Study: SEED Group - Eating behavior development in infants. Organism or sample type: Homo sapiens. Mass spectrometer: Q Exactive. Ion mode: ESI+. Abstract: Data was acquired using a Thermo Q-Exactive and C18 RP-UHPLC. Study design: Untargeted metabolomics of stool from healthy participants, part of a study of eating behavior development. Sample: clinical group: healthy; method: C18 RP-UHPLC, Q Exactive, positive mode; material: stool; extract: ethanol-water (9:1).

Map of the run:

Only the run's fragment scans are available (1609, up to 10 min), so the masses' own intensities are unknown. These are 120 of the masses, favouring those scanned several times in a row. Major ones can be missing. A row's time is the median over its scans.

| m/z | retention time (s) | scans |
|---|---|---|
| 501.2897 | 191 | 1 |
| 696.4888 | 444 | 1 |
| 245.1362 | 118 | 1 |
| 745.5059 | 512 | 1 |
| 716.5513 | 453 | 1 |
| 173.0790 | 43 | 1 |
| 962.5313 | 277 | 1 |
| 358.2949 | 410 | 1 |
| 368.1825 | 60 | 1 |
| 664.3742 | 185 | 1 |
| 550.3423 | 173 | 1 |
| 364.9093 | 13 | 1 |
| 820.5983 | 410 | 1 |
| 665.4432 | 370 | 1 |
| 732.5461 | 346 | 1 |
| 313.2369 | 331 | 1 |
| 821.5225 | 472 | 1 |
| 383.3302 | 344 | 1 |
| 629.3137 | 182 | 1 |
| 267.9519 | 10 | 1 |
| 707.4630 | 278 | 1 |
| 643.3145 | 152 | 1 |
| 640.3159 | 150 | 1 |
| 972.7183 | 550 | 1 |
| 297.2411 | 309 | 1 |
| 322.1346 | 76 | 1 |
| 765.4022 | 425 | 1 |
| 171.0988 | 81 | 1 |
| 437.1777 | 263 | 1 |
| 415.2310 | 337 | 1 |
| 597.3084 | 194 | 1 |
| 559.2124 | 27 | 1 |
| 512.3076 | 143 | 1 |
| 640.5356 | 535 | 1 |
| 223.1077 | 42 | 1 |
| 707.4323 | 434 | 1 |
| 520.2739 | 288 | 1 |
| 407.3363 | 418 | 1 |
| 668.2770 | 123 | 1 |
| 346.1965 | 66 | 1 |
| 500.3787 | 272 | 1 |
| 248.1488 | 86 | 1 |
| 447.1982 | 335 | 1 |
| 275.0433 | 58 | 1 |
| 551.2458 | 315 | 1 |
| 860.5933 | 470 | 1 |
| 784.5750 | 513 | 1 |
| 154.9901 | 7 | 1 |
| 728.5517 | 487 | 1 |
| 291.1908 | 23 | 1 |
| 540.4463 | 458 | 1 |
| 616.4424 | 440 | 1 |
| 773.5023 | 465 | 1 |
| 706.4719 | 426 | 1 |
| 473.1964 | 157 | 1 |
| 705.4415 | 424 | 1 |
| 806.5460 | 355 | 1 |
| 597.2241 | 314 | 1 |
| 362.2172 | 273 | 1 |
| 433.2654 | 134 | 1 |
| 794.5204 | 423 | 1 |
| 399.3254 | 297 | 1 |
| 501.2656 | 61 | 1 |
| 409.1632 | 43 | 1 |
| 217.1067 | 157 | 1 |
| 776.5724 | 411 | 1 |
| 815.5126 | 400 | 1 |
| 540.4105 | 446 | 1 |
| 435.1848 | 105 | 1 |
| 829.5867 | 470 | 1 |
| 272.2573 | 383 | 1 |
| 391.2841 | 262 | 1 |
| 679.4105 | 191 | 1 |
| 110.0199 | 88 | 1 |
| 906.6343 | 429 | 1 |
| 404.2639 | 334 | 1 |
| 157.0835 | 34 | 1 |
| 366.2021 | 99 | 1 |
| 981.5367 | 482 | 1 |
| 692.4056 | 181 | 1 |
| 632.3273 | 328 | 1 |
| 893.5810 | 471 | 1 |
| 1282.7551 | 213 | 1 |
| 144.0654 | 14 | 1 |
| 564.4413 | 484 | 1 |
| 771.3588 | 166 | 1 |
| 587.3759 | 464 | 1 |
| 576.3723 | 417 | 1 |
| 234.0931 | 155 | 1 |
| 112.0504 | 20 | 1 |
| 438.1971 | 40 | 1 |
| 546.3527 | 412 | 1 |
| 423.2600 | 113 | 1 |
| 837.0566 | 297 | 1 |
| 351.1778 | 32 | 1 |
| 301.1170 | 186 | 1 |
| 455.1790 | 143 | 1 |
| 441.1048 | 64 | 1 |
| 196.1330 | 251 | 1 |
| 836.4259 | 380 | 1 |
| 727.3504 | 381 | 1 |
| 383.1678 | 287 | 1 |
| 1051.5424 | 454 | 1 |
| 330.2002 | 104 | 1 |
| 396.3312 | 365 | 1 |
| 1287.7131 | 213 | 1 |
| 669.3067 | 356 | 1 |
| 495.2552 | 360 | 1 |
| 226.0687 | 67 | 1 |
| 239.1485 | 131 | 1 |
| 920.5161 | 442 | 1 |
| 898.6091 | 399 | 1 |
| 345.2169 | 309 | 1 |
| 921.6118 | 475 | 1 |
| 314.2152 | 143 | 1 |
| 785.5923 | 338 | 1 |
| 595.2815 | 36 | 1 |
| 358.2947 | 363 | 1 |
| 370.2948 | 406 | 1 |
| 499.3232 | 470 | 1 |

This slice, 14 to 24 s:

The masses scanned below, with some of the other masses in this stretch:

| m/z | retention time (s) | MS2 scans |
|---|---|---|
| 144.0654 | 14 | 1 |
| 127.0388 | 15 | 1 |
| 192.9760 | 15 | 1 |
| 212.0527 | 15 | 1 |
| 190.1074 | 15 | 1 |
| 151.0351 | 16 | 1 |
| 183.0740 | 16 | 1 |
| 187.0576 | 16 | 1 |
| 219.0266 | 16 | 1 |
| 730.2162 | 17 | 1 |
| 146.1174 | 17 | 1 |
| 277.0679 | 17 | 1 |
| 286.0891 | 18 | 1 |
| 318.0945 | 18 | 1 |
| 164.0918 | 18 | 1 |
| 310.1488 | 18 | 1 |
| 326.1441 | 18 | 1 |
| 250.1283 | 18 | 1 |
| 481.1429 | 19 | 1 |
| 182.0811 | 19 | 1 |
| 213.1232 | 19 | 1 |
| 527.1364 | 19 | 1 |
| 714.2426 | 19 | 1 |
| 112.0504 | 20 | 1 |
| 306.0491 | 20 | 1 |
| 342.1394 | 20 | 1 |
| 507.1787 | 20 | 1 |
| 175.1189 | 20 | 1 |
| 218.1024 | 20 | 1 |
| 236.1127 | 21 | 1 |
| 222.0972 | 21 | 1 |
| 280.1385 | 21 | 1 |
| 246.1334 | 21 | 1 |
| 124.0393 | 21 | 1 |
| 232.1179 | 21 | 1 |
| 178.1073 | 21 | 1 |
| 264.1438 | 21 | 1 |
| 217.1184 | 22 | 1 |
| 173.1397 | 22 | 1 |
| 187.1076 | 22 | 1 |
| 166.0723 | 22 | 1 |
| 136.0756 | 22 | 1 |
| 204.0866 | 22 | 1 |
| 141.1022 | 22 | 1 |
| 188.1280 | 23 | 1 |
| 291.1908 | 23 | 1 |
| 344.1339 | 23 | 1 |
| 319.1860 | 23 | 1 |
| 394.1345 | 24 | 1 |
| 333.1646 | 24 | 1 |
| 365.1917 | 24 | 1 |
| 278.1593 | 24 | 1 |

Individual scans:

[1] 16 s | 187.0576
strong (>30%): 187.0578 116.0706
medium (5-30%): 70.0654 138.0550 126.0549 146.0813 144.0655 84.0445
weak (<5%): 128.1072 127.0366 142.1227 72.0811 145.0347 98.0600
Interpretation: By mass alone: 84.0445 C4H6NO+. No confident formula. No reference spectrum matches.

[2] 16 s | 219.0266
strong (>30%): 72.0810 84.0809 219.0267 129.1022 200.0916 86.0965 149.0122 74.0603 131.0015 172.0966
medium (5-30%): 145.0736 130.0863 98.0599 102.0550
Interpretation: By mass alone: 102.0550 C4H8NO2+, 74.0603 C3H8NO+. No confident formula. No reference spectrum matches.

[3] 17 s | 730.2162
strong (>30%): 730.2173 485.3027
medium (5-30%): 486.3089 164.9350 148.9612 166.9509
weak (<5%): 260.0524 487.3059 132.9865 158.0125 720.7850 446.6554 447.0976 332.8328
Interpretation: Tentative composition C26H45KNO20+. This scan alone may not settle the call.

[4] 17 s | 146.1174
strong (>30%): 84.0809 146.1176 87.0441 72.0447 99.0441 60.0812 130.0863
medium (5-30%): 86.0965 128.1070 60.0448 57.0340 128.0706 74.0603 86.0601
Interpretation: Composition C7H16NO2+; not identified further. Confidence 1.00.
Annotated peaks: 57.0340 = C3H5O+ loss of C4H11NO; 60.0448 = C2H6NO+ loss of C5H10O; 60.0812 = C3H10N+ loss of C4H6O2; 72.0447 = C3H6NO+ loss of C4H10O; 74.0603 = C3H8NO+ loss of C4H8O; 84.0809 = C5H10N+ loss of C2H6O2; 86.0601 = C4H8NO+ loss of C3H8O; 86.0965 = C5H12N+ loss of C2H4O2; 87.0441 = C4H7O2+ loss of C3H9N; 128.1070 = C7H14NO+ loss of H2O; 130.0863 = C6H12NO2+ loss of CH4; 146.1176 = C7H16NO2+ (precursor)

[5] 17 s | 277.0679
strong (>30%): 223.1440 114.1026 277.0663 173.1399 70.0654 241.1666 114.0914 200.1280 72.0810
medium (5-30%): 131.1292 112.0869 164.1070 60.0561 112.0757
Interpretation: By mass alone: 114.1026 C5H12N3+, 114.0914 C6H12NO+, 112.0869 C5H10N3+, 112.0757 C6H10NO+, 72.0810 C4H10N+, 70.0654 C4H8N+. No confident formula. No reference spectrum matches.

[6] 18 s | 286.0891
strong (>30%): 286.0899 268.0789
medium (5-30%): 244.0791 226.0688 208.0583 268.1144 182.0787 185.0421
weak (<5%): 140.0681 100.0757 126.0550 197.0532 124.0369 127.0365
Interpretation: Likely formula C10H17NO7 ([M+Na]+, ion C10H17NNaO7+). Confidence 0.77.
Annotated peaks: 100.0757 = C5H10NO+ loss of C5H7NaO6; 124.0369 = C4H7NNaO2+ loss of C6H10O5; 126.0550 = C6H8NO2+ loss of C4H9NaO5; 127.0365 = C4H8NaO3+ loss of C6H9NO4; 140.0681 = C5H11NNaO2+ loss of C5H6O5; 182.0787 = C7H13NNaO3+ loss of C3H4O4; 185.0421 = C6H10NaO5+ loss of C4H7NO2; 208.0583 = C8H11NNaO4+ loss of C2H6O3; 226.0688 = C8H13NNaO5+ loss of C2H4O2; 244.0791 = C8H15NNaO6+ loss of C2H2O; 268.0789 = C10H15NNaO6+ loss of H2O; 286.0899 = C10H17NNaO7+ (precursor)

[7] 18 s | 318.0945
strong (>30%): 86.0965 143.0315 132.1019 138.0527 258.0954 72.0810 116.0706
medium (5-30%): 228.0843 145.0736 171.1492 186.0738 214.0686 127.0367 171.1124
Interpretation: Composition C11H21KNO7+; not identified further. Another ion of the same compound would help confirm this.

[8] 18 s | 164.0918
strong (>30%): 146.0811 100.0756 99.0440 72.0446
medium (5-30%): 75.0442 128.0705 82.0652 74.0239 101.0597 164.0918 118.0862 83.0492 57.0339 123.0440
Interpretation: Likely formula C6H13NO4 ([M+H]+, ion C6H14NO4+). Confidence 0.88.
Annotated peaks: 57.0339 = C3H5O+ loss of C3H9NO3; 72.0446 = C3H6NO+ loss of C3H8O3; 74.0239 = C2H4NO2+ loss of C4H10O2; 75.0442 = C3H7O2+ loss of C3H7NO2; 82.0652 = C5H8N+; 83.0492 = C5H7O+; 99.0440 = C5H7O2+; 100.0756 = C5H10NO+ loss of CH2O2 + H2O; 101.0597 = C5H9O2+ loss of CH5NO2; 118.0862 = C5H12NO2+ loss of CH2O2; 128.0705 = C6H10NO2+ loss of 2 H2O; 146.0811 = C6H12NO3+ loss of H2O; 164.0918 = C6H14NO4+ (precursor)

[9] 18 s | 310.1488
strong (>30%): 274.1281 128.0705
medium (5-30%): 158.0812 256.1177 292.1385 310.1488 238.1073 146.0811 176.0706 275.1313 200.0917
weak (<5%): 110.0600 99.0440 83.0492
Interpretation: Composition C12H24NO8+; not identified further. Confidence 0.93. Class: Organooxygen compounds.
Annotated peaks: 99.0440 = C5H7O2+; 110.0600 = C6H8NO+; 128.0705 = C6H10NO2+ loss of C6H14O6; 146.0811 = C6H12NO3+ loss of C6H12O5; 158.0812 = C7H12NO3+ loss of C5H12O5; 176.0706 = C10H10NO2+; 200.0917 = C9H14NO4+; 238.1073 = C12H16NO4+; 256.1177 = C12H18NO5+ loss of 3 H2O; 274.1281 = C12H20NO6+ loss of 2 H2O; 292.1385 = C12H22NO7+ loss of H2O; 310.1488 = C12H24NO8+ (precursor)

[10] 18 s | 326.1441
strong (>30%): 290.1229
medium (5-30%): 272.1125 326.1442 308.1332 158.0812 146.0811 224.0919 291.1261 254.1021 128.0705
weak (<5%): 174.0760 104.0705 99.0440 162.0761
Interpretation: Likely formula C12H23NO9 ([M+H]+, ion C12H24NO9+). Confidence 0.98.
Annotated peaks: 104.0705 = C4H10NO2+; 128.0705 = C6H10NO2+ loss of C6H14O7; 146.0811 = C6H12NO3+ loss of C6H12O6; 158.0812 = C7H12NO3+ loss of C5H12O6; 174.0760 = C7H12NO4+ loss of C5H12O5; 224.0919 = C11H14NO4+; 254.1021 = C12H16NO5+; 272.1125 = C12H18NO6+ loss of 3 H2O; 290.1229 = C12H20NO7+ loss of 2 H2O; 308.1332 = C12H22NO8+ loss of H2O; 326.1442 = C12H24NO9+ (precursor)

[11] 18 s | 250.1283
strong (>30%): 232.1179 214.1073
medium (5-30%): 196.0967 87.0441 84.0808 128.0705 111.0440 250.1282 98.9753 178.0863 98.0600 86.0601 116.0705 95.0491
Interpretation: Likely formula C10H19NO6 ([M+H]+, ion C10H20NO6+). Confidence 0.92.
Annotated peaks: 84.0808 = C5H10N+ loss of C5H10O6; 86.0601 = C4H8NO+ loss of C6H12O5; 87.0441 = C4H7O2+ loss of C6H13NO4; 95.0491 = C6H7O+; 98.0600 = C5H8NO+ loss of C5H12O5; 111.0440 = C6H7O2+; 116.0705 = C5H10NO2+ loss of C5H10O4; 128.0705 = C6H10NO2+ loss of C4H10O4; 178.0863 = C10H12NO2+; 196.0967 = C10H14NO3+ loss of 3 H2O; 214.1073 = C10H16NO4+ loss of 2 H2O; 232.1179 = C10H18NO5+ loss of H2O; 250.1282 = C10H20NO6+ (precursor)

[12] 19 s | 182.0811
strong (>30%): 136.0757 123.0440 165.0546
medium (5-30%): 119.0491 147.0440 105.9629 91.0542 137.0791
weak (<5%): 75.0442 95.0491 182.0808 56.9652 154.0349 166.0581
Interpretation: Neutral formula C9H11NO3 ([M+H]+); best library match Tyrosine, SMILES C(N)(Cc1ccc(O)cc1)C(=O)O. Class: Organic acids and derivatives / Carboxylic acids and derivatives.
Annotated peaks: 91.0542 = C7H7+ loss of C2H5NO3; 95.0491 = C6H7O+ loss of C3H5NO2; 119.0491 = C8H7O+ loss of CH5NO2; 123.0440 = C7H7O2+ loss of C2H5NO; 136.0757 = C8H10NO+ loss of CH2O2; 147.0440 = C9H7O2+ loss of H2O + NH3; 165.0546 = C9H9O3+ loss of NH3; 182.0808 = C9H12NO3+ (precursor)

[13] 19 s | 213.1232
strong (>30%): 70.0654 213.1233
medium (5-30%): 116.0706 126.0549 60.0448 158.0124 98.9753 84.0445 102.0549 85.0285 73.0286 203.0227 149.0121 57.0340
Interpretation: Likely formula C10H16N2O3 ([M+H]+, ion C10H17N2O3+). Confidence 0.84. Class: Carboxylic acids and derivatives.
Chance of each structure for C10H16N2O3 [M+H]+: 0.15 Pro-Pro, O=C(O)C1CCCN1C(=O)C1CCCN1; 0.85 something else
Annotated peaks: 57.0340 = C3H5O+ loss of C7H12N2O2; 60.0448 = C2H6NO+ loss of C8H11NO2; 70.0654 = C4H8N+ loss of C6H9NO3; 73.0286 = C3H5O2+ loss of C7H12N2O; 84.0445 = C4H6NO+ loss of C6H11NO2; 85.0285 = C4H5O2+ loss of C6H12N2O; 102.0549 = C4H8NO2+ loss of C6H9NO; 116.0706 = C5H10NO2+ loss of C5H7NO; 126.0549 = C6H8NO2+ loss of C4H9NO; 213.1233 = C10H17N2O3+ (precursor)

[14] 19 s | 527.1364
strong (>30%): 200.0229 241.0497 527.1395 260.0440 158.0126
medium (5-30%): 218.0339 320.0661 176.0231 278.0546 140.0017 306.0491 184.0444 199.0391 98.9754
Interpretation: No confident formula. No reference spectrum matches.

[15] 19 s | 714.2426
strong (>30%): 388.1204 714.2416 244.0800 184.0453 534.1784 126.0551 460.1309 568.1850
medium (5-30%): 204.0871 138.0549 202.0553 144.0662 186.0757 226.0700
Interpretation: [M+Na]+ of C26H45NO20; probably Glycan A-Type II Tetrasaccharide, CC(=O)NC1C(OC2C(O)C(CO)OC(OC3C(CO)OC(O)C(O)C3O)C2OC2OC(C)C(O)C(O)C2O)OC(CO)C(O)C1O or a near isomer. Confidence 0.75. Class: Organooxygen compounds.
Annotated peaks: 126.0551 = C6H8NO2+; 138.0549 = C7H8NO2+; 144.0662 = C6H10NO3+; 184.0453 = C4H10NO7+; 186.0757 = C8H12NO4+; 202.0553 = C4H12NO8+; 204.0871 = C8H14NO5+; 226.0700 = C10H12NO5+; 244.0800 = C8H15NNaO6+; 388.1204 = C14H23NNaO10+; 460.1309 = C15H26NO15+; 534.1784 = C20H33NNaO14+ loss of C6H12O6; 568.1850 = C20H35NNaO16+ loss of C6H10O4; 714.2416 = C26H45NNaO20+ (precursor)

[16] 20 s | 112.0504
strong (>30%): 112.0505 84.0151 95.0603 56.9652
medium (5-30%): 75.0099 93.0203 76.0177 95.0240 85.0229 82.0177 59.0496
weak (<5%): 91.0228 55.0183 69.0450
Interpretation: Likely formula C4H5N3O ([M+H]+, ion C4H6N3O+). Some main peaks are unassigned, so the spectrum may be mixed.

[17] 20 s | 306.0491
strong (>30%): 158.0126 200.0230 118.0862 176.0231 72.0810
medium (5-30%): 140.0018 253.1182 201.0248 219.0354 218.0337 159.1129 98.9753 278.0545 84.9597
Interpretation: Likely metal adduct ion. Confidence 0.52.

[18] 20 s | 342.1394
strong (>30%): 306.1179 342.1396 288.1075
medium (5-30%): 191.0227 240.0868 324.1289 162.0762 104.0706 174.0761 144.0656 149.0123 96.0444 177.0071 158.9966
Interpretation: Likely formula C12H23NO10 ([M+H]+, ion C12H24NO10+). Confidence 0.92.
Chance of each structure for C12H23NO10 [M+H]+: 0.07 O=CC(O)C(O)C(O)C(O)CNC(C=O)C(O)C(O)C(O)CO (in silico); 0.06 O=C(CNC1C(O)OC(CO)C(O)C1O)C(O)C(O)C(O)CO; 0.04 NC(C=O)C(O)C(OC1OC(CO)C(O)C(O)C1O)C(O)CO; 0.04 NC1C(OC(C(O)C=O)C(O)C(O)CO)OC(CO)C(O)C1O; 0.79 something else
Annotated peaks: 96.0444 = C5H6NO+; 104.0706 = C4H10NO2+; 144.0656 = C6H10NO3+ loss of C6H14O7; 162.0762 = C6H12NO4+ loss of C6H12O6; 174.0761 = C7H12NO4+ loss of C5H12O6; 240.0868 = C11H14NO5+; 288.1075 = C12H18NO7+ loss of 3 H2O; 306.1179 = C12H20NO8+ loss of 2 H2O; 324.1289 = C12H22NO9+ loss of H2O; 342.1396 = C12H24NO10+ (precursor)

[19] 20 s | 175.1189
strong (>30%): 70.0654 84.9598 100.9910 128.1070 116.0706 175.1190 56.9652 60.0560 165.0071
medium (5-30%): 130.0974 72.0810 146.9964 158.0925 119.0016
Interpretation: [M+H]+ of C6H14N4O2, probably Arginine, NC(N)=NCCCC(N)C(=O)O.

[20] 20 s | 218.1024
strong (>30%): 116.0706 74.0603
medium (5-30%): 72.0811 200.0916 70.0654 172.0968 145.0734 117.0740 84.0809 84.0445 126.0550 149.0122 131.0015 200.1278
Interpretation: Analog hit: H-thr-pro-oh | CC(O)C(N)C(=O)N1CCCC1C(=O)O | [M+H]+ | delta +0.9840 | +O -HN. Likely C9H15NO5, observed as [M+H]+. Treat the relationship as a lead only.
Annotated peaks: 70.0654 = C4H8N+ loss of C5H8O5; 72.0811 = C4H10N+ loss of C5H6O5; 74.0603 = C3H8NO+ loss of C6H8O4; 84.0445 = C4H6NO+ loss of C5H10O4; 84.0809 = C5H10N+ loss of C4H6O5; 116.0706 = C5H10NO2+ loss of C4H6O3; 126.0550 = C6H8NO2+ loss of C3H8O3; 172.0968 = C8H14NO3+ loss of CH2O2; 200.0916 = C9H14NO4+ loss of H2O

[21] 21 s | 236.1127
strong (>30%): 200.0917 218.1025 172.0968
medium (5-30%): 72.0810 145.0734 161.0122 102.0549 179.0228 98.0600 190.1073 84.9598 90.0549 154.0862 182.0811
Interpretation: Likely formula C9H17NO6 ([M+H]+, ion C9H18NO6+). Confidence 0.96.
Annotated peaks: 72.0810 = C4H10N+ loss of C5H8O6; 90.0549 = C3H8NO2+ loss of C6H10O4; 98.0600 = C5H8NO+ loss of C4H10O5; 102.0549 = C4H8NO2+ loss of C5H10O4; 154.0862 = C8H12NO2+; 172.0968 = C8H14NO3+ loss of CH2O2 + H2O; 182.0811 = C9H12NO3+ loss of 3 H2O; 190.1073 = C8H16NO4+ loss of CH2O2; 200.0917 = C9H14NO4+ loss of 2 H2O; 218.1025 = C9H16NO5+ loss of H2O

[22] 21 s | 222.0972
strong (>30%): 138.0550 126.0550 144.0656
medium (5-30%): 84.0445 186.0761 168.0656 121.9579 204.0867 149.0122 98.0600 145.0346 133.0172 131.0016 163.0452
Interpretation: [M+H]+ of C8H15NO6; probably N-acetylglucosamine, CC(=O)NC1C(O)OC(CO)C(O)C1O or a near isomer. Confidence 0.73. Class: Organooxygen compounds.
Annotated peaks: 84.0445 = C4H6NO+ loss of C4H10O5; 98.0600 = C5H8NO+ loss of C3H8O5; 126.0550 = C6H8NO2+; 138.0550 = C7H8NO2+; 144.0656 = C6H10NO3+ loss of C2H6O3; 168.0656 = C8H10NO3+ loss of 3 H2O; 186.0761 = C8H12NO4+ loss of 2 H2O; 204.0867 = C8H14NO5+ loss of H2O

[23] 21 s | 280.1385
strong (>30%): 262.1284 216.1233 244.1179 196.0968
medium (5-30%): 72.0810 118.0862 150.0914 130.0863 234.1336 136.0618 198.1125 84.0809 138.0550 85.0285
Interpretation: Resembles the [M+H]+ spectrum of a known compound (CC(C)(C)C(N)C(=O)OCC(=O)C(O)C(O)C(O)CO, m/z 294.1547); the precursor differs by -CH2. Formula C11H21NO7, [M+H]+. Treat the relationship as a lead only.
Annotated peaks: 72.0810 = C4H10N+; 84.0809 = C5H10N+ loss of C6H12O7; 85.0285 = C4H5O2+ loss of C7H17NO5; 118.0862 = C5H12NO2+ loss of C6H10O5; 130.0863 = C6H12NO2+ loss of C5H10O5; 150.0914 = C9H12NO+; 196.0968 = C10H14NO3+; 198.1125 = C10H16NO3+; 216.1233 = C10H18NO4+ loss of CH2O2 + H2O; 234.1336 = C10H20NO5+ loss of CH2O2; 244.1179 = C11H18NO5+ loss of 2 H2O; 262.1284 = C11H20NO6+ loss of H2O

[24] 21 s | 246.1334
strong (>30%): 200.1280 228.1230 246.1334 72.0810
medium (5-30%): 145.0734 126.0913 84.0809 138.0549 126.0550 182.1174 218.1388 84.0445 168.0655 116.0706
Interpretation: Composition C11H20NO5+; not identified further. Confidence 1.00. Class: Carboxylic acids and derivatives.
Annotated peaks: 72.0810 = C4H10N+ loss of C7H10O5; 84.0445 = C4H6NO+ loss of C7H14O4; 84.0809 = C5H10N+ loss of C6H10O5; 116.0706 = C5H10NO2+ loss of C6H10O3; 126.0550 = C6H8NO2+ loss of C5H12O3; 126.0913 = C7H12NO+ loss of C4H8O4; 168.0655 = C8H10NO3+; 182.1174 = C10H16NO2+ loss of CH2O2 + H2O; 200.1280 = C10H18NO3+ loss of CH2O2; 218.1388 = C10H20NO4+ loss of CO; 228.1230 = C11H18NO4+ loss of H2O; 246.1334 = C11H20NO5+ (precursor)

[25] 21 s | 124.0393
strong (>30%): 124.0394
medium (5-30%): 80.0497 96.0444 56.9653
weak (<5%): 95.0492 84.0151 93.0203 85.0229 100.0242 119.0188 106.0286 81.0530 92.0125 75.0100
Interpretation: [M+H]+ of C6H5NO2; a weak lead is nicotinic acid, O=C(O)c1cccnc1 or something close to it. Confidence 0.60. Class: Pyridines and derivatives.
Chance of each structure for C6H5NO2 [M+H]+: 0.39 nicotinic acid, O=C(O)c1cccnc1; 0.12 Isonicotinic acid, O=C(O)c1ccncc1; 0.49 something else
Annotated peaks: 80.0497 = C5H6N+ loss of CO2; 93.0203 = C5H3NO+•; 96.0444 = C5H6NO+ loss of CO; 106.0286 = C6H4NO+ loss of H2O; 124.0394 = C6H6NO2+ (precursor)

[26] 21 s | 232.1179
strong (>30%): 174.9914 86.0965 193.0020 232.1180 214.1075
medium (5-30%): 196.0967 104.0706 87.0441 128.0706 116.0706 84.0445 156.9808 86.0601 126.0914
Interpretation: Appears at about the same time as scan 11, and the two masses fit one molecule, C10H19NO6, as [M+H]+ there and [M+H-H2O]+ here. The ion is then C10H18NO5+.
Annotated peaks: 84.0445 = C4H6NO+ loss of C6H12O4; 86.0601 = C4H8NO+ loss of C6H10O4; 86.0965 = C5H12N+ loss of C5H6O5; 87.0441 = C4H7O2+ loss of C6H11NO3; 104.0706 = C4H10NO2+ loss of C6H8O3; 116.0706 = C5H10NO2+ loss of C5H8O3; 126.0914 = C7H12NO+ loss of C3H6O4; 128.0706 = C6H10NO2+ loss of C4H8O3; 196.0967 = C10H14NO3+ loss of 2 H2O; 214.1075 = C10H16NO4+ loss of H2O; 232.1180 = C10H18NO5+ (precursor)

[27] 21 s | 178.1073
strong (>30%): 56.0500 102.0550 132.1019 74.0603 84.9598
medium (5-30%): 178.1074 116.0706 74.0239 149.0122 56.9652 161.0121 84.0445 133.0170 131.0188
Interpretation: Likely formula C7H15NO4 ([M+H]+, ion C7H16NO4+). Confidence 0.97. Class: Carboxylic acids and derivatives.
Chance of each structure for C7H15NO4 [M+H]+: 0.41 2-amino-4-(2-methoxyethoxy)butanoic acid, COCCOCCC(N)C(=O)O; 0.59 something else
Annotated peaks: 56.0500 = C3H6N+ loss of C4H10O4; 74.0239 = C2H4NO2+ loss of C5H12O2; 74.0603 = C3H8NO+ loss of C4H8O3; 84.0445 = C4H6NO+; 102.0550 = C4H8NO2+ loss of C3H8O2; 116.0706 = C5H10NO2+ loss of C2H6O2; 132.1019 = C6H14NO2+ loss of CH2O2; 178.1074 = C7H16NO4+ (precursor)

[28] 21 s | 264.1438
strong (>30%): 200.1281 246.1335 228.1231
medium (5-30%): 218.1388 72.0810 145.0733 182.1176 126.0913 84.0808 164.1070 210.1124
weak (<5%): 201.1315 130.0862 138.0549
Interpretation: Likely formula C11H21NO6 ([M+H]+, ion C11H22NO6+). Confidence 0.95. Class: Carboxylic acids and derivatives.
Chance of each structure for C11H21NO6 [M+H]+: 0.19 CC(C)CC(NCC(=O)C(O)C(O)CO)C(=O)O; 0.11 CC(C)CC(NCC1(O)OCC(O)C1O)C(=O)O (in silico); 0.04 CCC(C)C(NCC(=O)C(O)C(O)CO)C(=O)O; 0.66 something else
Annotated peaks: 72.0810 = C4H10N+ loss of C7H12O6; 84.0808 = C5H10N+ loss of C6H12O6; 126.0913 = C7H12NO+ loss of C4H10O5; 130.0862 = C6H12NO2+ loss of C5H10O4; 138.0549 = C7H8NO2+; 164.1070 = C10H14NO+; 182.1176 = C10H16NO2+; 200.1281 = C10H18NO3+ loss of CH2O2 + H2O; 210.1124 = C11H16NO3+ loss of 3 H2O; 218.1388 = C10H20NO4+ loss of CH2O2; 228.1231 = C11H18NO4+ loss of 2 H2O; 246.1335 = C11H20NO5+ loss of H2O

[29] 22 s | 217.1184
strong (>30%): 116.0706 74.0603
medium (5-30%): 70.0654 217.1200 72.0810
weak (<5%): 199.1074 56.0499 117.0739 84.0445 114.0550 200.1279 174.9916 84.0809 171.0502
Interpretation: [M+H]+, C9H16N2O4, CC(O)C(N)C(=O)N1CCCC1C(=O)O, H-thr-pro-oh [level 2]. (Carboxylic acids and derivatives).
Annotated peaks: 56.0499 = C3H6N+ loss of C6H11NO4; 70.0654 = C4H8N+ pyrrolinium (proline/pyrrolidine immonium); 72.0810 = C4H10N+ loss of C5H7NO4; 74.0603 = C3H8NO+ loss of C6H9NO3; 84.0445 = C4H6NO+ loss of C5H11NO3; 84.0809 = C5H10N+ loss of C4H7NO4; 114.0550 = C5H8NO2+ (piece *N1CCCC1C(=O)O); 116.0706 = C5H10NO2+ (piece *N1CCCC1C(=O)O); 199.1074 = C9H15N2O3+ loss of H2O; 217.1200 = C9H17N2O4+ (precursor)

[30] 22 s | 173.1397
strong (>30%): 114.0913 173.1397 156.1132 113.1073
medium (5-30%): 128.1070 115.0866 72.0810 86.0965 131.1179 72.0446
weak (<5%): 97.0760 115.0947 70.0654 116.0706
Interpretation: [M+H]+ of C7H16N4O. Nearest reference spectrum Acetylagmatine, CC(=O)NCCCCN=C(N)N; the fit is partial, so an isomer is as likely.
Annotated peaks: 113.1073 = C6H13N2+ loss of CH4N2O; 114.0913 = C6H12NO+ loss of CH5N3; 115.0866 = C5H11N2O+ loss of C2H6N2; 131.1179 = C6H15N2O+ loss of CH2N2; 156.1132 = C7H14N3O+ loss of NH3; 173.1397 = C7H17N4O+ (precursor)

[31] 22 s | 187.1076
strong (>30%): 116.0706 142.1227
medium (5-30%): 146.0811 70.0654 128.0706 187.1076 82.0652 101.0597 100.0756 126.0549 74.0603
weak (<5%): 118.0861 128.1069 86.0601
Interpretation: Likely formula C8H14N2O3 ([M+H]+, ion C8H15N2O3+). Confidence 0.95. Class: Carboxylic acids and derivatives.
Chance of each structure for C8H14N2O3 [M+H]+: 0.15 Alanyl-proline, CC(N)C(=O)N1CCCC1C(=O)O; 0.06 1-[2-(methylamino)acetyl]pyrrolidine-2-carboxylic acid, CNCC(=O)N1CCCC1C(=O)O; 0.79 something else
Annotated peaks: 70.0654 = C4H8N+ loss of C4H7NO3; 74.0603 = C3H8NO+ loss of C5H7NO2; 82.0652 = C5H8N+ loss of C3H7NO3; 86.0601 = C4H8NO+ loss of C4H7NO2; 100.0756 = C5H10NO+ loss of C3H5NO2; 101.0597 = C5H9O2+ loss of C3H6N2O; 116.0706 = C5H10NO2+ loss of C3H5NO; 118.0861 = C5H12NO2+ loss of C3H3NO; 126.0549 = C6H8NO2+ loss of C2H7NO; 128.0706 = C6H10NO2+ loss of C2H5NO; 128.1069 = C7H14NO+ loss of CHNO2; 146.0811 = C6H12NO3+ loss of C2H3N; 187.1076 = C8H15N2O3+ (precursor)

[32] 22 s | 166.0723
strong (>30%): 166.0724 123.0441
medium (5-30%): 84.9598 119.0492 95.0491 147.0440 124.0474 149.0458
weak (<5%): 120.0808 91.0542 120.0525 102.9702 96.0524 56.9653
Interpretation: Tentative composition C6H8N5O+.

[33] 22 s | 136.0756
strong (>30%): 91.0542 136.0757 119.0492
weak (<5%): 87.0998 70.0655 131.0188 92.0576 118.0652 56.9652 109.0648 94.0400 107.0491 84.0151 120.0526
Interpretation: Composition C8H10NO+; not identified further. May be an in-source fragment. Confidence 1.00.
Annotated peaks: 70.0655 = C4H8N+ loss of C4H2O; 91.0542 = C7H7+ loss of CH3NO; 119.0492 = C8H7O+ loss of NH3; 136.0757 = C8H10NO+ (precursor)

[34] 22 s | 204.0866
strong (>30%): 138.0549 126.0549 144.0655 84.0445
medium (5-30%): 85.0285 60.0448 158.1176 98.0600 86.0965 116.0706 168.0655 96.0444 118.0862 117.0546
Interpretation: Elutes with scan 22, and the two masses fit one molecule, C8H15NO6, as [M+H]+ there and [M+H-H2O]+ here. The ion is then C8H14NO5+.
Annotated peaks: 60.0448 = C2H6NO+ loss of C6H8O4; 84.0445 = C4H6NO+ loss of C4H8O4; 85.0285 = C4H5O2+ loss of C4H9NO3; 86.0965 = C5H12N+ loss of C3H2O5; 96.0444 = C5H6NO+ loss of C3H8O4; 98.0600 = C5H8NO+ loss of C3H6O4; 116.0706 = C5H10NO2+ loss of C3H4O3; 117.0546 = C5H9O3+ loss of C3H5NO2; 118.0862 = C5H12NO2+ loss of C3H2O3; 126.0549 = C6H8NO2+ loss of C2H6O3; 138.0549 = C7H8NO2+; 144.0655 = C6H10NO3+ loss of C2H4O2; 168.0655 = C8H10NO3+ loss of 2 H2O

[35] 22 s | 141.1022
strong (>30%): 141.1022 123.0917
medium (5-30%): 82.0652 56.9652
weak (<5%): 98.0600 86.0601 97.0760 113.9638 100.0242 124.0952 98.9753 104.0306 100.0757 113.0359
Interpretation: Likely formula C7H12N2O ([M+H]+, ion C7H13N2O+). Confidence 0.93.
Annotated peaks: 82.0652 = C5H8N+ loss of C2H5NO; 86.0601 = C4H8NO+ loss of C3H5N; 97.0760 = C5H9N2+ loss of C2H4O; 98.0600 = C5H8NO+ loss of C2H5N; 123.0917 = C7H11N2+ loss of H2O; 141.1022 = C7H13N2O+ (precursor)

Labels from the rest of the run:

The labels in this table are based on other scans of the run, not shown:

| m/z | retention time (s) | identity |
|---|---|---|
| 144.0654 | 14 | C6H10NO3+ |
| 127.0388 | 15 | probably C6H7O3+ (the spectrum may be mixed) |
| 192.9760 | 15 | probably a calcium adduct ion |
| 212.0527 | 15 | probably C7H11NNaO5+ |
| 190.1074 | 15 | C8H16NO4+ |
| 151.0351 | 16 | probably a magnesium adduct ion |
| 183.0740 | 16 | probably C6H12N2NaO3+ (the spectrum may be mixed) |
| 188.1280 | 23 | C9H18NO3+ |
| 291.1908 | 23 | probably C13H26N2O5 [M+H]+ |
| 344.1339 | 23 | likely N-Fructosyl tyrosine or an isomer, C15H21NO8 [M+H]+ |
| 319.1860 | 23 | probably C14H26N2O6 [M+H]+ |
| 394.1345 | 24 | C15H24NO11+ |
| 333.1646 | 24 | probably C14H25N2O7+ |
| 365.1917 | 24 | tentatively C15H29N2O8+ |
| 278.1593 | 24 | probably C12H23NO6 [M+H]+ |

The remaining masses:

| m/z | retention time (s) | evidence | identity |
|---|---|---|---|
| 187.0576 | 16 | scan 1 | unknown |
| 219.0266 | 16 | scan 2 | unknown |
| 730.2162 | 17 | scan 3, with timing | probably [M+K]+ of the molecule that gives 714.2426 (likely Glycan A-Type II Tetrasaccharide or an isomer) |
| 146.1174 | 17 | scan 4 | C7H16NO2+ |
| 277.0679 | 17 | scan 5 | unknown |
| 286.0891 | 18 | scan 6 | probably C10H17NO7 [M+Na]+ |
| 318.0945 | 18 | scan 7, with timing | probably [M+K]+ of the molecule that gives 280.1385 (C11H21NO7) |
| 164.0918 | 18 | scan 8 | probably C6H13NO4 [M+H]+ |
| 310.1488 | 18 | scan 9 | C12H24NO8+ |
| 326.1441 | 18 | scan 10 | probably C12H23NO9 [M+H]+ |
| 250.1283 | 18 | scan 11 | probably C10H19NO6 [M+H]+ |
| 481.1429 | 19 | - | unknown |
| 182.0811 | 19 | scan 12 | putatively Tyrosine, C9H11NO3 [M+H]+ |
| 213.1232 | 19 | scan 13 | probably C10H16N2O3 [M+H]+ |
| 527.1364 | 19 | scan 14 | unknown |
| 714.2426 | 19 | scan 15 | likely Glycan A-Type II Tetrasaccharide or an isomer, C26H45NO20 [M+Na]+ |
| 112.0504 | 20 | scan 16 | probably C4H5N3O [M+H]+ (the spectrum may be mixed) |
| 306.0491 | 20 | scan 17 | probably a metal adduct ion |
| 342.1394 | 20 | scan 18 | probably C12H23NO10 [M+H]+ |
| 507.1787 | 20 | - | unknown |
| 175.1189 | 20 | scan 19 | likely Arginine, C6H14N4O2 [M+H]+ |
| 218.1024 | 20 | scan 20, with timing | probably [M+H-H2O]+ of the molecule that gives 236.1127 (C9H17NO6) |
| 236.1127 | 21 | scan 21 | probably C9H17NO6 [M+H]+ |
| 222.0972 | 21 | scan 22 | likely N-acetylglucosamine or an isomer, C8H15NO6 [M+H]+ |
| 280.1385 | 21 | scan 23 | probably C11H21NO7 [M+H]+ |
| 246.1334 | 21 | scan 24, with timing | probably [M+H-H2O]+ of the molecule that gives 264.1438 (C11H21NO6) |
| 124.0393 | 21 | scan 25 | tentatively nicotinic acid or an isomer, C6H5NO2 [M+H]+ |
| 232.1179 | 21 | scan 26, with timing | probably [M+H-H2O]+ of the molecule that gives 250.1283 (C10H19NO6) |
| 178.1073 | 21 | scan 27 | probably C7H15NO4 [M+H]+ |
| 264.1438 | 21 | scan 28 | probably C11H21NO6 [M+H]+ |
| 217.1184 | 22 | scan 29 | putatively H-thr-pro-oh, C9H16N2O4 [M+H]+ |
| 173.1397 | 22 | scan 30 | tentatively Acetylagmatine or an isomer, C7H16N4O [M+H]+ |
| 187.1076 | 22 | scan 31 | probably C8H14N2O3 [M+H]+ |
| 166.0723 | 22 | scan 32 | tentatively C6H8N5O+ |
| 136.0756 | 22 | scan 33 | C8H10NO+ |
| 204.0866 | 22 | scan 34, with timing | probably [M+H-H2O]+ of the molecule that gives 222.0972 (likely N-acetylglucosamine or an isomer) |
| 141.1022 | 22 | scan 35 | probably C7H12N2O [M+H]+ |

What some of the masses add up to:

- At 18 s, 2 masses probably come from one molecule, C10H19NO6: 250.1283 [M+H]+ and 232.1179 [M+H-H2O]+.
- At 19 s, 2 masses probably come from one molecule, likely Glycan A-Type II Tetrasaccharide or an isomer (C26H45NO20): 714.2426 [M+Na]+ and 730.2162 [M+K]+.
- At 21 s, 2 masses probably come from one molecule, C9H17NO6: 236.1127 [M+H]+ and 218.1024 [M+H-H2O]+.
- At 21 s, 2 masses probably come from one molecule, likely N-acetylglucosamine or an isomer (C8H15NO6): 222.0972 [M+H]+ and 204.0866 [M+H-H2O]+.
- At 21 s, 2 masses probably come from one molecule, C11H21NO7: 280.1385 [M+H]+ and 318.0945 [M+K]+.
- At 21 s, 2 masses probably come from one molecule, C11H21NO6: 264.1438 [M+H]+ and 246.1334 [M+H-H2O]+.